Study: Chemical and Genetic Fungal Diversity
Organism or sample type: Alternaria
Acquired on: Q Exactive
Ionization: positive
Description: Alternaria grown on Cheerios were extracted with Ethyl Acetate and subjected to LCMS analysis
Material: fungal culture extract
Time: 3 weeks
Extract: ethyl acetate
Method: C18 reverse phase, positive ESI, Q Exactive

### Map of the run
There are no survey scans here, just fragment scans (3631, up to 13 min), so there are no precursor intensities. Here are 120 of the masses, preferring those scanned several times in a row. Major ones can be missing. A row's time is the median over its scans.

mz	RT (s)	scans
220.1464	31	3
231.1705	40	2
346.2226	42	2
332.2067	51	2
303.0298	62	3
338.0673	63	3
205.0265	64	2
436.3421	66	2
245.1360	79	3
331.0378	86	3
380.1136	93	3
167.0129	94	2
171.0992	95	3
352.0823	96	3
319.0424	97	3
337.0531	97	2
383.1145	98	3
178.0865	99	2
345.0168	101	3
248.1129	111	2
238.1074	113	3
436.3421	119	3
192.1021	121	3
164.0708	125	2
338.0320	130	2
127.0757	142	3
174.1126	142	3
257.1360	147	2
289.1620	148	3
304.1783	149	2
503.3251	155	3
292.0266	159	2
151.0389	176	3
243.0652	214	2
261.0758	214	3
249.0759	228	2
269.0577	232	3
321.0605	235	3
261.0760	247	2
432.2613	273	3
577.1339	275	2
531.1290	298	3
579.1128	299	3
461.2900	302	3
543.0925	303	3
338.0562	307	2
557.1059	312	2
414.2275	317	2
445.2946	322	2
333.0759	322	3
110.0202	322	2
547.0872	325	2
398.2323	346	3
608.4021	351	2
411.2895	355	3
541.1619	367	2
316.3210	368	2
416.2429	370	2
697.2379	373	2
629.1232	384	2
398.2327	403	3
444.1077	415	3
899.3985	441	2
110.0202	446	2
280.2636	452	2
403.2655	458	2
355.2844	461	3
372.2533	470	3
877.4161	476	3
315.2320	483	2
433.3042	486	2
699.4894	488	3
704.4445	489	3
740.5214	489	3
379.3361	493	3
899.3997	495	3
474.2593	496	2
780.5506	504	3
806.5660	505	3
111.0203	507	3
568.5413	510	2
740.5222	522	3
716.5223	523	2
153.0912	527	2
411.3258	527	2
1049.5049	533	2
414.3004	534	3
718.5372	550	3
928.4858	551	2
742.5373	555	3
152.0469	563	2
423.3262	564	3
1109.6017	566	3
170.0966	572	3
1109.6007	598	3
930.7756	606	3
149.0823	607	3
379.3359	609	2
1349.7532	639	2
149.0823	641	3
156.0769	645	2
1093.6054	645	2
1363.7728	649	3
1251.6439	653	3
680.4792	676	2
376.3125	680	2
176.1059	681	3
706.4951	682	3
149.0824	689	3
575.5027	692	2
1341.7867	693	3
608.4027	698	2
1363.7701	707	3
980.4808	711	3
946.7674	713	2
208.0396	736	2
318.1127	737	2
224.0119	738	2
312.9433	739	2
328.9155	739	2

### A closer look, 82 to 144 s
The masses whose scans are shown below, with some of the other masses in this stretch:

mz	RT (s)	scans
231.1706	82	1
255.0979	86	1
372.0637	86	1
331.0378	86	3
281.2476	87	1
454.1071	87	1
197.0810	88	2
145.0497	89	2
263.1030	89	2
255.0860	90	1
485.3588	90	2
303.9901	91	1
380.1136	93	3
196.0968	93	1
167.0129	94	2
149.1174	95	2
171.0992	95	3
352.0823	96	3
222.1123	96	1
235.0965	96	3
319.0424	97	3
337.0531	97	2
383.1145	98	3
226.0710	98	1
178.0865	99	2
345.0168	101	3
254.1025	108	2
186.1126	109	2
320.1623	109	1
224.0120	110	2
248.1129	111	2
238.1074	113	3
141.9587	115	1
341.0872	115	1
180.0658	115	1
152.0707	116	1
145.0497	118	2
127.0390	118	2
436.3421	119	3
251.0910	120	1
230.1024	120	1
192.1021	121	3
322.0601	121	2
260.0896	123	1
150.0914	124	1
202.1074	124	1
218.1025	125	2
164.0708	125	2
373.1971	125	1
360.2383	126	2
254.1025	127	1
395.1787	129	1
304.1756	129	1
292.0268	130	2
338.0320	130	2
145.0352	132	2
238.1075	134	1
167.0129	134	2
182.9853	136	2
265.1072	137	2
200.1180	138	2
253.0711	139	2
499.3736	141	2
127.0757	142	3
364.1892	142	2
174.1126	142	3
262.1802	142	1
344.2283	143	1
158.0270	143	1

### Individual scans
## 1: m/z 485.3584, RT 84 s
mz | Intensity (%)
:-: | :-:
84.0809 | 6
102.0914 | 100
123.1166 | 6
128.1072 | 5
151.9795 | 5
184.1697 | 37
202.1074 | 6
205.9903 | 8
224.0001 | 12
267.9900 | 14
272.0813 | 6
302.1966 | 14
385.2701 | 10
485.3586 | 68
Ion C26H49N2O6+, likely [M+H]+ of C26H48N2O6; structure open. Estimated probability 0.95.
Ranked candidates for C26H48N2O6 [M+H]+:
- CC1(C)CC(OC(=O)CCC(=O)OC2CC(C)(C)N(CCO)C(C)(C)C2)CC(C)(C)N1CCO (0.49)
- CCON1C(C)(C)CC(OC(=O)CCC(=O)OC2CC(C)(C)N(OCC)C(C)(C)C2)CC1(C)C (0.05)
- not listed (0.46)
Annotated peaks:
- 485.3586: C26H49N2O6+ precursor
- 385.2701: C20H37N2O5+ (C6H12O lost)
- 302.1966: C15H28NO5+ (C11H21NO lost)
- 202.1074: C9H16NO4+
- 184.1697: C11H22NO+
- 128.1072: C7H14NO+
- 123.1166: C9H15+
- 102.0914: C5H12NO+
- 84.0809: C5H10N+

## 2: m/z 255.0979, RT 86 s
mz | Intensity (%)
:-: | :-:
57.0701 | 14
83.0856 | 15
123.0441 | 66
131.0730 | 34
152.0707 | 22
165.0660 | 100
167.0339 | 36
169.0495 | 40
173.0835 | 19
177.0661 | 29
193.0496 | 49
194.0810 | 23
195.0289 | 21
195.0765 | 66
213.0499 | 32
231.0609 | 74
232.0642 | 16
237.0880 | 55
The ion is C11H15N2O5+. Estimated probability 0.99.
Annotated peaks:
- 237.0880: C11H13N2O4+ (H2O lost)
- 213.0499: C8H9N2O5+ (C3H6 lost)
- 195.0765: C9H11N2O3+ (C2H4O2 lost)
- 195.0289: C9H7O5+ (C2H8N2 lost)
- 194.0810: C10H12NO3+ (CH3NO2 lost)
- 193.0496: C10H9O4+ (CH6N2O lost)
- 177.0661: C9H9N2O2+ (C2H6O3 lost)
- 169.0495: C8H9O4+ (C3H6N2O lost)
- 167.0339: C8H7O4+ (C3H8N2O lost)
- 165.0660: C8H9N2O2+ (C3H6O3 lost)
- 152.0707: C8H10NO2+ (C3H5NO3 lost)
- 131.0730: C9H9N+•
- 123.0441: C7H7O2+ (C4H8N2O3 lost)
- 83.0856: C6H11+ (C5H4N2O5 lost)
- 57.0701: C4H9+ (C7H6N2O5 lost)

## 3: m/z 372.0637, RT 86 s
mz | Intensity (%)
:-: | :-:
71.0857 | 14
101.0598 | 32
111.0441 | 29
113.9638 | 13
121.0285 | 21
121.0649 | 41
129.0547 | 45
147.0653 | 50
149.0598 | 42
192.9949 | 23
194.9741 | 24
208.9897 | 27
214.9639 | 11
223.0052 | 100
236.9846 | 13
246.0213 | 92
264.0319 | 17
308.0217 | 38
Low-mass fragments fit 147.0653 C6H11O4+, 129.0547 C6H9O3+, 121.0649 C8H9O+, 111.0441 C6H7O2+, 101.0598 C5H9O2+, 71.0857 C5H11+. No formula scored well. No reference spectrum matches.

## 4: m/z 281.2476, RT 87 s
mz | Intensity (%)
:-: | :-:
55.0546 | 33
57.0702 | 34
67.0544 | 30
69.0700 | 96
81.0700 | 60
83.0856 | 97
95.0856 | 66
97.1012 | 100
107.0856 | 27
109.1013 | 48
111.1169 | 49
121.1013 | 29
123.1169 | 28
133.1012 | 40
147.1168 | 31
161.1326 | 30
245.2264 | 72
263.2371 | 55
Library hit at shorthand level: FA 18:2 | C18H32O2 | [M+H]+. The chain is known only by its carbons and double bonds. (fatty acid).
Annotated peaks:
- 263.2371: C18H31O+ (H2O lost)
- 245.2264: C18H29+ (2 H2O lost)
- 147.1168: C11H15+
- 133.1012: C10H13+
- 123.1169: C9H15+ (C9H18O2 lost)
- 121.1013: C9H13+ (C9H20O2 lost)
- 111.1169: C8H15+ (C10H18O2 lost)
- 109.1013: C8H13+ (C10H20O2 lost)
- 107.0856: C8H11+ (C10H22O2 lost)
- 97.1012: C7H13+ (C11H20O2 lost)
- 95.0856: C7H11+ (C11H22O2 lost)
- 83.0856: C6H11+ (C12H22O2 lost)
- 81.0700: C6H9+
- 69.0700: C5H9+
- 67.0544: C5H7+
- 57.0702: C4H9+

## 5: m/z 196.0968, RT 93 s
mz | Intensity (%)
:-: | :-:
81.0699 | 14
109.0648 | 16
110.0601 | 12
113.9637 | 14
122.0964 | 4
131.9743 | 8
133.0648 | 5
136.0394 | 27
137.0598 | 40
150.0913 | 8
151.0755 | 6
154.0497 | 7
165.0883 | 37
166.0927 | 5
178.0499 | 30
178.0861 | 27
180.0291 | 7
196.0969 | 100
The ion is C10H14NO3+. Estimated probability 0.99.
Annotated peaks:
- 196.0969: C10H14NO3+ precursor
- 178.0861: C10H12NO2+ (H2O lost)
- 154.0497: C7H8NO3+ (C3H6 lost)
- 151.0755: C9H11O2+ (CH3NO lost)
- 150.0913: C9H12NO+ (CH2O2 lost)
- 137.0598: C8H9O2+ (C2H5NO lost)
- 136.0394: C7H6NO2+ (C3H8O lost)
- 133.0648: C9H9O+ (CH5NO2 lost)
- 122.0964: C8H12N+ (C2H2O3 lost)
- 110.0601: C6H8NO+ (C4H6O2 lost)
- 109.0648: C7H9O+ (C3H5NO2 lost)
- 81.0699: C6H9+ (C4H5NO3 lost)

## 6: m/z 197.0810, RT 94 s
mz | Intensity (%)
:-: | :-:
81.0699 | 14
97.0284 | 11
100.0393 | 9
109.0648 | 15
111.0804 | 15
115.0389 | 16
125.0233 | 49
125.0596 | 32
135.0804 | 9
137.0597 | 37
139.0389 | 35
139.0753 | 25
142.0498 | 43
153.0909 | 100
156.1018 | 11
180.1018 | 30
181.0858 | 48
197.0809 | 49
The ion is C10H13O4+. Estimated probability 0.99.
Annotated peaks:
- 197.0809: C10H13O4+ precursor
- 153.0909: C9H13O2+ (CO2 lost)
- 139.0753: C8H11O2+ (C2H2O2 lost)
- 139.0389: C7H7O3+ (C3H6O lost)
- 137.0597: C8H9O2+ (C2H4O2 lost)
- 135.0804: C9H11O+ (CH2O3 lost)
- 125.0596: C7H9O2+ (C3H4O2 lost)
- 125.0233: C6H5O3+ (C4H8O lost)
- 115.0389: C5H7O3+ (C5H6O lost)
- 111.0804: C7H11O+ (C3H2O3 lost)
- 109.0648: C7H9O+ (C3H4O3 lost)
- 97.0284: C5H5O2+ (C5H8O2 lost)
- 81.0699: C6H9+ (C4H4O4 lost)

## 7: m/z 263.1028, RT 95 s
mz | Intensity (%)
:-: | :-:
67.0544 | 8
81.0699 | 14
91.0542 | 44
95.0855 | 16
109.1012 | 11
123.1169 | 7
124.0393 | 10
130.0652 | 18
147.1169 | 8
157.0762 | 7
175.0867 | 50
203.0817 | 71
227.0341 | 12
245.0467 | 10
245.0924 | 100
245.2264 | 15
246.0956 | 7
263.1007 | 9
Ion C13H15N2O4+, likely [M+H]+ of C13H14N2O4; structure open. Estimated probability 0.97. Class: Carboxylic acids and derivatives.
Ranked candidates for C13H14N2O4 [M+H]+:
- O=C(O)CC1NC(=O)C(Cc2ccccc2)NC1=O (0.46)
- not listed (0.54)
Annotated peaks:
- 263.1007: C13H15N2O4+ precursor
- 245.0924: C13H13N2O3+ (H2O lost)
- 203.0817: C11H11N2O2+ (C2H4O2 lost)
- 175.0867: C10H11N2O+ (C3H4O3 lost)
- 157.0762: C10H9N2+ (C3H6O4 lost)
- 147.1169: C11H15+ (C2N2O4 lost)
- 130.0652: C9H8N+ (C4H7NO4 lost)
- 124.0393: C6H6NO2+ (C7H9NO2 lost)
- 95.0855: C7H11+ (C6H4N2O4 lost)
- 91.0542: C7H7+ (C6H8N2O4 lost)
- 81.0699: C6H9+ (C7H6N2O4 lost)
- 67.0544: C5H7+ (C8H8N2O4 lost)

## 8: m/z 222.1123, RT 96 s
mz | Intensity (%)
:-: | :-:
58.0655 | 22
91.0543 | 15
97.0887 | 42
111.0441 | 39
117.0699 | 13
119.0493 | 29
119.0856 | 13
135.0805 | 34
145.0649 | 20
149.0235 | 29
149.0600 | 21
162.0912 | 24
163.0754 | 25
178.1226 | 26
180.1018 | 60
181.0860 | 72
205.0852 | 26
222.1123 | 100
The ion is C12H16NO3+. Estimated probability 1.00.
Annotated peaks:
- 222.1123: C12H16NO3+ precursor
- 205.0852: C12H13O3+ (NH3 lost)
- 181.0860: C10H13O3+ (C2H3N lost)
- 180.1018: C10H14NO2+ (C2H2O lost)
- 178.1226: C11H16NO+ (CO2 lost)
- 163.0754: C10H11O2+ (C2H5NO lost)
- 162.0912: C10H12NO+ (C2H4O2 lost)
- 149.0600: C9H9O2+ (C3H7NO lost)
- 149.0235: C8H5O3+ (C4H11N lost)
- 145.0649: C10H9O+ (C2H7NO2 lost)
- 135.0805: C9H11O+ (C3H5NO2 lost)
- 119.0856: C9H11+ (C3H5NO3 lost)
- 119.0493: C8H7O+ (C4H9NO2 lost)
- 117.0699: C9H9+ (C3H7NO3 lost)
- 111.0441: C6H7O2+ (C6H9NO lost)
- 91.0543: C7H7+ (C5H9NO3 lost)
- 58.0655: C3H8N+ (C9H8O3 lost)

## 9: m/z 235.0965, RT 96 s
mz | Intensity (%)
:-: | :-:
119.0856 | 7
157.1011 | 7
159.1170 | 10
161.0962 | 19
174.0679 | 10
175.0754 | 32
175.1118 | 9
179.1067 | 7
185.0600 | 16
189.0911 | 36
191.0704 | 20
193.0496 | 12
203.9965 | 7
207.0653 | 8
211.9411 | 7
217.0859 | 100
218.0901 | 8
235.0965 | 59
Ion C13H15O4+, likely [M+H]+ of C13H14O4; structure open. Estimated probability 0.82.
Annotated peaks:
- 235.0965: C13H15O4+ precursor
- 217.0859: C13H13O3+ (H2O lost)
- 207.0653: C11H11O4+ (C2H4 lost)
- 193.0496: C10H9O4+ (C3H6 lost)
- 191.0704: C11H11O3+ (C2H4O lost)
- 189.0911: C12H13O2+ (CH2O2 lost)
- 185.0600: C12H9O2+
- 179.1067: C11H15O2+ (C2O2 lost)
- 175.0754: C11H11O2+ (C2H4O2 lost)
- 161.0962: C11H13O+ (C2H2O3 lost)
- 157.1011: C12H13+ (CH2O4 lost)
- 119.0856: C9H11+ (C4H4O4 lost)

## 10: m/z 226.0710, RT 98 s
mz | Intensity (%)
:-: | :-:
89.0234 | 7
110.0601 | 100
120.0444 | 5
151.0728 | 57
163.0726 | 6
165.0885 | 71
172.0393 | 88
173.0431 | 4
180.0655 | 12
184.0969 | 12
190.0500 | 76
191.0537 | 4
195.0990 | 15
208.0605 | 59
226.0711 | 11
Ion C10H12NO5+, likely [M+H]+ of C10H11NO5; structure open. Estimated probability 0.99.
Ranked candidates for C10H11NO5 [M+H]+:
- O=C(O)CC(O)C(=O)Nc1ccccc1O (in silico) (0.07)
- O=C(CC(O)C(=O)O)Nc1ccccc1O (in silico) (0.03)
- not listed (0.90)
Annotated peaks:
- 226.0711: C10H12NO5+ precursor
- 208.0605: C10H10NO4+ (H2O lost)
- 190.0500: C10H8NO3+ (2 H2O lost)
- 180.0655: C9H10NO3+ (CH2O2 lost)
- 172.0393: C10H6NO2+ (3 H2O lost)
- 120.0444: C7H6NO+ (C3H6O4 lost)
- 110.0601: C6H8NO+ (C4H4O4 lost)
- 89.0234: C3H5O3+ (C7H7NO2 lost)

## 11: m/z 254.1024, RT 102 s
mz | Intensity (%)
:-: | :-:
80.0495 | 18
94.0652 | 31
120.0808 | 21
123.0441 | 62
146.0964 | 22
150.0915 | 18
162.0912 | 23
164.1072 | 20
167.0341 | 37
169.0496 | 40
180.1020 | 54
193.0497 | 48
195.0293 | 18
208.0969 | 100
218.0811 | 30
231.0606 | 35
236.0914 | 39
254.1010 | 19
The ion is C12H16NO5+. Estimated probability 1.00.
Annotated peaks:
- 254.1010: C12H16NO5+ precursor
- 236.0914: C12H14NO4+ (H2O lost)
- 218.0811: C12H12NO3+ (2 H2O lost)
- 208.0969: C11H14NO3+ (CH2O2 lost)
- 195.0293: C9H7O5+ (C3H9N lost)
- 193.0497: C10H9O4+ (C2H7NO lost)
- 180.1020: C10H14NO2+ (C2H2O3 lost)
- 169.0496: C8H9O4+ (C4H7NO lost)
- 167.0341: C8H7O4+ (C4H9NO lost)
- 164.1072: C10H14NO+ (C2H2O4 lost)
- 162.0912: C10H12NO+ (C2H4O4 lost)
- 150.0915: C9H12NO+ (C3H4O4 lost)
- 146.0964: C10H12N+ (C2H4O5 lost)
- 123.0441: C7H7O2+ (C5H9NO3 lost)
- 120.0808: C8H10N+ (C4H6O5 lost)
- 94.0652: C6H8N+ (C6H8O5 lost)
- 80.0495: C5H6N+ (C7H10O5 lost)

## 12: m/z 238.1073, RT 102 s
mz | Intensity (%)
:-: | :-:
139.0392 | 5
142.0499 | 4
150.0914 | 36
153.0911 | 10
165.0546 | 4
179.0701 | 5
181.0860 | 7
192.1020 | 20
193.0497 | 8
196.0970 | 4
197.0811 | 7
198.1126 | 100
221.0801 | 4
The ion is C12H16NO4+. Estimated probability 1.00. Class: Carboxylic acids and derivatives.
Annotated peaks:
- 221.0801: C12H13O4+ (NH3 lost)
- 197.0811: C10H13O4+ (C2H3N lost)
- 196.0970: C10H14NO3+ (C2H2O lost)
- 193.0497: C10H9O4+ (C2H7N lost)
- 192.1020: C11H14NO2+ (CH2O2 lost)
- 181.0860: C10H13O3+ (C2H3NO lost)
- 179.0701: C10H11O3+ (C2H5NO lost)
- 165.0546: C9H9O3+ (C3H7NO lost)
- 153.0911: C9H13O2+ (C3H3NO2 lost)
- 150.0914: C9H12NO+ (C3H4O3 lost)
- 142.0499: C6H8NO3+ (C6H8O lost)
- 139.0392: C7H7O3+ (C5H9NO lost)

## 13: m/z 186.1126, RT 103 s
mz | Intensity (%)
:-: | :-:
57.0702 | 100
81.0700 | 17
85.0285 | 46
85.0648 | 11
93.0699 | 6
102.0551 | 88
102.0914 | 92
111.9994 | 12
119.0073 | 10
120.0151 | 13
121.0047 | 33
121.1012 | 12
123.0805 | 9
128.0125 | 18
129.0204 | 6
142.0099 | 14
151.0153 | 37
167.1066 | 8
The ion is C9H16NO3+. Estimated probability 0.96.
Annotated peaks:
- 123.0805: C8H11O+ (CH5NO2 lost)
- 102.0914: C5H12NO+ (C4H4O2 lost)
- 102.0551: C4H8NO2+ (C5H8O lost)
- 93.0699: C7H9+ (C2H7NO3 lost)
- 85.0648: C5H9O+ (C4H7NO2 lost)
- 85.0285: C4H5O2+ (C5H11NO lost)
- 81.0700: C6H9+ (C3H7NO3 lost)
- 57.0702: C4H9+ (C5H7NO3 lost)

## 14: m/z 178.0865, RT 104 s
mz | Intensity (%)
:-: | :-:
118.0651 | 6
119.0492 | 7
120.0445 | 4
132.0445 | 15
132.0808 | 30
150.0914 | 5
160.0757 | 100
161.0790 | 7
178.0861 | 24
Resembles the [M+H]+ spectrum of N-Methylanthranilic Acid (CNc1ccccc1C(=O)O, m/z 152.0706); the precursor differs by +C2H2. That gives C10H11NO2 ([M+H]+). The scaffold is a hypothesis.
Annotated peaks:
- 178.0861: C10H12NO2+ precursor
- 160.0757: C10H10NO+ (H2O lost)
- 132.0808: C9H10N+ (CH2O2 lost)
- 132.0445: C8H6NO+ (C2H6O lost)

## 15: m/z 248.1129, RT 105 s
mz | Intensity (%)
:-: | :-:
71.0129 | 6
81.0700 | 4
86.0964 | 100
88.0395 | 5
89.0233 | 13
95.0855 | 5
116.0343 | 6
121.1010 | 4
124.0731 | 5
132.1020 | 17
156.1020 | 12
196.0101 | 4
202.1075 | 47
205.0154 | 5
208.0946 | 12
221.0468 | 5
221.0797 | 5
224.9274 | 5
Ion C10H18NO6+, likely [M+H]+ of C10H17NO6; structure open. Estimated probability 0.98. Class: Carboxylic acids and derivatives.
Annotated peaks:
- 202.1075: C9H16NO4+ (CH2O2 lost)
- 156.1020: C8H14NO2+ (C2H4O4 lost)
- 132.1020: C6H14NO2+ (C4H4O4 lost)
- 121.1010: C9H13+ (CH5NO6 lost)
- 116.0343: C4H6NO3+ (C6H12O3 lost)
- 95.0855: C7H11+ (C3H7NO6 lost)
- 89.0233: C3H5O3+ (C7H13NO3 lost)
- 88.0395: C3H6NO2+ (C7H12O4 lost)
- 86.0964: C5H12N+ (C5H6O6 lost)
- 81.0700: C6H9+ (C4H9NO6 lost)
- 71.0129: C3H3O2+ (C7H15NO4 lost)

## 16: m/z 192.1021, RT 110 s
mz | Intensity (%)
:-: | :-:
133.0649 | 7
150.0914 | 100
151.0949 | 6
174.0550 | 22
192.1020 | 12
The ion is C11H14NO2+. Estimated probability 0.98.
Annotated peaks:
- 192.1020: C11H14NO2+ precursor
- 150.0914: C9H12NO+ (C2H2O lost)
- 133.0649: C9H9O+ (C2H5NO lost)

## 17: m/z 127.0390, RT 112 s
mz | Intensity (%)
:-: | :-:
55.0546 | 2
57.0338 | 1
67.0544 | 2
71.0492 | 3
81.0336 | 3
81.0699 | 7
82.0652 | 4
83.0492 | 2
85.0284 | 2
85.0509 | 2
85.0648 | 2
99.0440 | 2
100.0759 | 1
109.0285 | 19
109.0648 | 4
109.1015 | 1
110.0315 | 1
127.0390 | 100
The ion is C6H7O3+. Estimated probability 1.00.
Annotated peaks:
- 127.0390: C6H7O3+ precursor
- 109.0285: C6H5O2+ (H2O lost)
- 99.0440: C5H7O2+ (CO lost)
- 85.0284: C4H5O2+ (C2H2O lost)
- 83.0492: C5H7O+ (CO2 lost)
- 81.0336: C5H5O+ (CH2O2 lost)
- 71.0492: C4H7O+ (C2O2 lost)
- 57.0338: C3H5O+ (C3H2O2 lost)
- 55.0546: C4H7+ (C2O3 lost)

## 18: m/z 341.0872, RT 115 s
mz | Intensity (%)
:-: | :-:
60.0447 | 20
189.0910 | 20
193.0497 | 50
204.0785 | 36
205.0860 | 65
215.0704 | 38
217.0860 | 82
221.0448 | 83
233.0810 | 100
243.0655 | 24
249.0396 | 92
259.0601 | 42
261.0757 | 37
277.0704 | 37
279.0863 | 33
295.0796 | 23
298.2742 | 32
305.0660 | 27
The ion is C15H17O9+. Estimated probability 1.00.
Annotated peaks:
- 305.0660: C15H13O7+ (2 H2O lost)
- 279.0863: C14H15O6+ (CH2O3 lost)
- 277.0704: C14H13O6+ (CH2O2 + H2O lost)
- 261.0757: C14H13O5+ (CH4O4 lost)
- 259.0601: C14H11O5+
- 249.0396: C12H9O6+ (C3H8O3 lost)
- 243.0655: C14H11O4+
- 233.0810: C13H13O4+ (C2H4O5 lost)
- 221.0448: C11H9O5+ (C4H8O4 lost)
- 217.0860: C13H13O3+ (C2H4O6 lost)
- 215.0704: C13H11O3+ (C2H6O6 lost)
- 205.0860: C12H13O3+ (C3H4O6 lost)
- 204.0785: C12H12O3+•
- 193.0497: C10H9O4+ (C5H8O5 lost)
- 189.0910: C12H13O2+ (C3H4O7 lost)

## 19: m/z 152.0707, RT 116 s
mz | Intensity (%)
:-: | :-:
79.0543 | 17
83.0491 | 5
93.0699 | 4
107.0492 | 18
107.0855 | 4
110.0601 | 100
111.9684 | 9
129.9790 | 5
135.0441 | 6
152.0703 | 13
The ion is C8H10NO2+. Estimated probability 1.00.
Annotated peaks:
- 152.0703: C8H10NO2+ precursor
- 135.0441: C8H7O2+ (NH3 lost)
- 110.0601: C6H8NO+ (C2H2O lost)
- 107.0492: C7H7O+ (CH3NO lost)
- 93.0699: C7H9+ (CHNO2 lost)
- 83.0491: C5H7O+ (C3H3NO lost)
- 79.0543: C6H7+ (C2H3NO2 lost)

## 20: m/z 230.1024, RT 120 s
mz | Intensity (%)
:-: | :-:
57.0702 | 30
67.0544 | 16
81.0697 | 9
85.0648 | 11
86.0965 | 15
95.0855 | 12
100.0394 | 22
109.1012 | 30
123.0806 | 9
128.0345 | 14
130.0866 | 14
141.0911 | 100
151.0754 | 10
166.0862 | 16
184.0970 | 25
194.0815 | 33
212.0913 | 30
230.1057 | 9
Ion C10H16NO5+, likely [M+H]+ of C10H15NO5; structure open. Estimated probability 0.80.
Annotated peaks:
- 212.0913: C10H14NO4+ (H2O lost)
- 194.0815: C10H12NO3+ (2 H2O lost)
- 184.0970: C9H14NO3+ (CH2O2 lost)
- 166.0862: C9H12NO2+ (CH2O2 + H2O lost)
- 151.0754: C9H11O2+ (CH5NO3 lost)
- 141.0911: C8H13O2+ (C2H3NO3 lost)
- 130.0866: C6H12NO2+ (C4H4O3 lost)
- 128.0345: C5H6NO3+ (C5H10O2 lost)
- 123.0806: C8H11O+ (C2H5NO4 lost)
- 109.1012: C8H13+ (C2H3NO5 lost)
- 100.0394: C4H6NO2+ (C6H10O3 lost)
- 95.0855: C7H11+ (C3H5NO5 lost)
- 86.0965: C5H12N+ (C5H4O5 lost)
- 85.0648: C5H9O+ (C5H7NO4 lost)
- 81.0697: C6H9+ (C4H7NO5 lost)
- 67.0544: C5H7+ (C5H9NO5 lost)
- 57.0702: C4H9+ (C6H7NO5 lost)

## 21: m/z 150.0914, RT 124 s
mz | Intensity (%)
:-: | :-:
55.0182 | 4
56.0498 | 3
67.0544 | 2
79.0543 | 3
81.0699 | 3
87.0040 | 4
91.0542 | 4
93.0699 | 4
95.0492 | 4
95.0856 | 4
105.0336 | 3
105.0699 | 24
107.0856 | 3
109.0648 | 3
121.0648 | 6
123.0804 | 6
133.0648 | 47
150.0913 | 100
The ion is C9H12NO+. Estimated probability 1.00.
Annotated peaks:
- 150.0913: C9H12NO+ precursor
- 133.0648: C9H9O+ (NH3 lost)
- 123.0804: C8H11O+ (HCN lost)
- 121.0648: C8H9O+ (CH3N lost)
- 109.0648: C7H9O+ (C2H3N lost)
- 107.0856: C8H11+ (HNCO lost)
- 105.0699: C8H9+ (CH3NO lost)
- 105.0336: C7H5O+ (C2H7N lost)
- 95.0856: C7H11+ (C2HNO lost)
- 95.0492: C6H7O+ (C3H5N lost)
- 93.0699: C7H9+ (C2H3NO lost)
- 91.0542: C7H7+ (C2H5NO lost)
- 81.0699: C6H9+ (C3H3NO lost)
- 79.0543: C6H7+ (C3H5NO lost)
- 67.0544: C5H7+ (C4H5NO lost)
- 56.0498: C3H6N+ (C6H6O lost)
- 55.0182: C3H3O+ (C6H9N lost)

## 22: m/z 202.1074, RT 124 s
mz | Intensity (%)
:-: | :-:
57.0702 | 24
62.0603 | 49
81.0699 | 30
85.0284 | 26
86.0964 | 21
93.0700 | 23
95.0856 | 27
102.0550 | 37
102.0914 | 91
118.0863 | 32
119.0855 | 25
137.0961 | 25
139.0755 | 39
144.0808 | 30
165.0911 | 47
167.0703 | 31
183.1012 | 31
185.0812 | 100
The ion is C9H16NO4+. Estimated probability 0.99.
Annotated peaks:
- 185.0812: C9H13O4+ (NH3 lost)
- 167.0703: C9H11O3+ (H2O + NH3 lost)
- 139.0755: C8H11O2+ (CH5NO2 lost)
- 95.0856: C7H11+ (C2H5NO4 lost)
- 93.0700: C7H9+ (C2H7NO4 lost)
- 85.0284: C4H5O2+ (C5H11NO2 lost)
- 81.0699: C6H9+ (C3H7NO4 lost)
- 57.0702: C4H9+ (C5H7NO4 lost)

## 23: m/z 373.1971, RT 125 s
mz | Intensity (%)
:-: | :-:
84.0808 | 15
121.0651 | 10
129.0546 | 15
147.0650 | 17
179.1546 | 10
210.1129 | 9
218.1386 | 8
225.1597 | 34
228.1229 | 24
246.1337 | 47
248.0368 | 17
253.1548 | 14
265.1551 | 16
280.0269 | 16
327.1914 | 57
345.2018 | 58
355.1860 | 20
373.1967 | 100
The ion is C17H29N2O7+. Estimated probability 0.99.
Annotated peaks:
- 373.1967: C17H29N2O7+ precursor
- 355.1860: C17H27N2O6+ (H2O lost)
- 345.2018: C16H29N2O6+ (CO lost)
- 327.1914: C16H27N2O5+ (CH2O2 lost)
- 265.1551: C14H21N2O3+ (C3H8O4 lost)
- 253.1548: C13H21N2O3+ (C4H8O4 lost)
- 246.1337: C11H20NO5+ (C6H9NO2 lost)
- 228.1229: C11H18NO4+ (C6H11NO3 lost)
- 225.1597: C12H21N2O2+ (C5H8O5 lost)
- 218.1386: C10H20NO4+ (C7H9NO3 lost)
- 210.1129: C11H16NO3+ (C6H13NO4 lost)
- 179.1546: C11H19N2+ (C6H10O7 lost)
- 147.0650: C6H11O4+
- 129.0546: C6H9O3+
- 121.0651: C8H9O+
- 84.0808: C5H10N+

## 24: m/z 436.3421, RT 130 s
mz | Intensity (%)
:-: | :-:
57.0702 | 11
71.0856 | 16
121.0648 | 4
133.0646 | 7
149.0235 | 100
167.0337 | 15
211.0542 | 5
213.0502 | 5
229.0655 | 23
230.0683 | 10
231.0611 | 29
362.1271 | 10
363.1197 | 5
The ion is C26H46NO4+. Estimated probability 0.96. Class: Benzene and substituted derivatives.
Ranked candidates for C26H42O4 [M+NH4]+:
- Dinonyl phthalate, CCCCCCCCCOC(=O)c1ccccc1C(=O)OCCCCCCCCC (0.09)
- Octyl decyl phthalate, CCCCCCCCCCOC(=O)c1ccccc1C(=O)OCCCCCCCC (0.03)
- 2-octadecoxycarbonylbenzoic acid, CCCCCCCCCCCCCCCCCCOC(=O)c1ccccc1C(=O)O (0.03)
- not listed (0.85)
Annotated peaks:
- 167.0337: C8H7O4+
- 149.0235: C8H5O3+
- 133.0646: C9H9O+
- 121.0648: C8H9O+
- 71.0856: C5H11+
- 57.0702: C4H9+

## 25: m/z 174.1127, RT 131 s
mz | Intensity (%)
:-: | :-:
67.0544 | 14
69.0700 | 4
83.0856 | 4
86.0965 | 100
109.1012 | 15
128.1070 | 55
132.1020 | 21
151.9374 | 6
[M+H]+ of C8H15NO3; a weak lead is N-acetyl-l-leucine, CC(=O)NC(CC(C)C)C(=O)O or something close to it. Estimated probability 0.62. Class: Carboxylic acids and derivatives.
Annotated peaks:
- 132.1020: C6H14NO2+ (C2H2O lost)
- 128.1070: C7H14NO+ (CH2O2 lost)
- 86.0965: C5H12N+ (C3H4O3 lost)
- 83.0856: C6H11+ (C2H5NO3 lost)
- 69.0700: C5H9+ (C3H7NO3 lost)
- 67.0544: C5H7+ (C3H9NO3 lost)

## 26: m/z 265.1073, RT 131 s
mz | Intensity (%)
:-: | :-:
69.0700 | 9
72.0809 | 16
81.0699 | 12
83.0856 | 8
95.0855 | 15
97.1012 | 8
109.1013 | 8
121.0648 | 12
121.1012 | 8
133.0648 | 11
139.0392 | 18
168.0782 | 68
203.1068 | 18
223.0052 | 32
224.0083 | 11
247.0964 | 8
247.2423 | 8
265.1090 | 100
Neutral losses: H2O to 247.0964, C5H8O4 to 133.0648. Low-mass fragments fit 139.0392 C7H7O3+, 121.1012 C9H13+, 121.0648 C8H9O+, 109.1013 C8H13+, 97.1012 C7H13+, 95.0855 C7H11+, 83.0856 C6H11+, 81.0699 C6H9+, 72.0809 C4H10N+, 69.0700 C5H9+. No formula scored well. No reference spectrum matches.

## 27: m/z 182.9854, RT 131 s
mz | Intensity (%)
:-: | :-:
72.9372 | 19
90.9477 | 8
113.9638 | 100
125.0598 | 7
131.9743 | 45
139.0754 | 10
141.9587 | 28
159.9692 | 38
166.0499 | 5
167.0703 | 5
Reads as inorganic or metal-containing ion. Estimated probability 0.80.

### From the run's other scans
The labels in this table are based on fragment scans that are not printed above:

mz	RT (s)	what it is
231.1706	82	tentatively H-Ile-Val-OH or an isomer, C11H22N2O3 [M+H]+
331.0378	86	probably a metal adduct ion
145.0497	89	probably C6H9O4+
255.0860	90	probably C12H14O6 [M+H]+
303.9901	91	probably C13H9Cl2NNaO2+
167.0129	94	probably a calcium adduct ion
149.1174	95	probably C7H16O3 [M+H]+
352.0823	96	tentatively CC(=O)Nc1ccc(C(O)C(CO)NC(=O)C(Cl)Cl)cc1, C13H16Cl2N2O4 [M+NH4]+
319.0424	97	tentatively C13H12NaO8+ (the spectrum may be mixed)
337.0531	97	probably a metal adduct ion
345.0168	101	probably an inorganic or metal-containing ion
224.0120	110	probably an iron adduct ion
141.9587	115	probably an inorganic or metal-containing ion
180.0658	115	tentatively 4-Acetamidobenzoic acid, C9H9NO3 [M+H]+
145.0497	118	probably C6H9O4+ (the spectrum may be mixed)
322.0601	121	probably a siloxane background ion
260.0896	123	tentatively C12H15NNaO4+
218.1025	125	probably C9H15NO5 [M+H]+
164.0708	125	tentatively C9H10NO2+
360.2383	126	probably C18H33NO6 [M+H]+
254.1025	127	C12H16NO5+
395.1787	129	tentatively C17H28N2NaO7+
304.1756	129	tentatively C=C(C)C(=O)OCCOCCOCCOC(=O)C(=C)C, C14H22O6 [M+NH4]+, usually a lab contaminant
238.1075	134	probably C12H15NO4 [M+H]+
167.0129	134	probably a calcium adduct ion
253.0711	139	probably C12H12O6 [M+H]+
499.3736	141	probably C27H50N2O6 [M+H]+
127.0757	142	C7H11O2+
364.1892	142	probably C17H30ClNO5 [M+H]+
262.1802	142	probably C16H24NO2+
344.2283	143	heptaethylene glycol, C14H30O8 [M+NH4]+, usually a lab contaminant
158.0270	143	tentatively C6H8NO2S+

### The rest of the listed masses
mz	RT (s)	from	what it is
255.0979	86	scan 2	C11H15N2O5+
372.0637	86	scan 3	unknown
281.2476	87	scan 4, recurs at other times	putatively FA 18:2, C18H32O2 [M+H]+ (perhaps background, or a peak's tail)
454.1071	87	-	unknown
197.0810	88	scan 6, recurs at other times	C10H13O4+ (perhaps background, or a peak's tail)
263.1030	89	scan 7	probably C13H14N2O4 [M+H]+
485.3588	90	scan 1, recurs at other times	probably C26H48N2O6 [M+H]+ (perhaps background, or a peak's tail)
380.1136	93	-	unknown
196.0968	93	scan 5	C10H14NO3+
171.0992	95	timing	probably [M+Na]+ of the molecule that gives 149.1174 (C7H16O3)
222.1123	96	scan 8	C12H16NO3+
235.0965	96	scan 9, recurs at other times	probably C13H14O4 [M+H]+ (perhaps background, or a peak's tail)
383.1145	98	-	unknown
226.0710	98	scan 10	probably C10H11NO5 [M+H]+
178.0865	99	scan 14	probably C10H11NO2 [M+H]+
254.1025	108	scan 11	C12H16NO5+
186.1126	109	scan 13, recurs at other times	C9H16NO3+ (perhaps background, or a peak's tail)
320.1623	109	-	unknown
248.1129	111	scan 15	probably C10H17NO6 [M+H]+
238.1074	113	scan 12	C12H16NO4+
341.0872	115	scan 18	C15H17O9+
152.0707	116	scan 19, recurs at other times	C8H10NO2+ (perhaps background, or a peak's tail)
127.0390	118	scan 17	C6H7O3+
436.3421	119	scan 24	C26H46NO4+
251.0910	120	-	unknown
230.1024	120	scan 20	probably C10H15NO5 [M+H]+
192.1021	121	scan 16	C11H14NO2+
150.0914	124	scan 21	C9H12NO+
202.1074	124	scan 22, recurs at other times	C9H16NO4+ (perhaps background, or a peak's tail)
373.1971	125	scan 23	C17H29N2O7+
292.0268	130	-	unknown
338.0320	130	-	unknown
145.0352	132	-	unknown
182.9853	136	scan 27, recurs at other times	probably an inorganic or metal-containing ion (perhaps background, or a peak's tail)
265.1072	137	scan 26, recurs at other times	unknown (perhaps background, or a peak's tail)
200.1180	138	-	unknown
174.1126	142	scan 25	tentatively N-acetyl-l-leucine or an isomer, C8H15NO3 [M+H]+

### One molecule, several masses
- At 95 s, 2 masses probably come from one molecule, C7H16O3: 149.1174 [M+H]+ and 171.0992 [M+Na]+.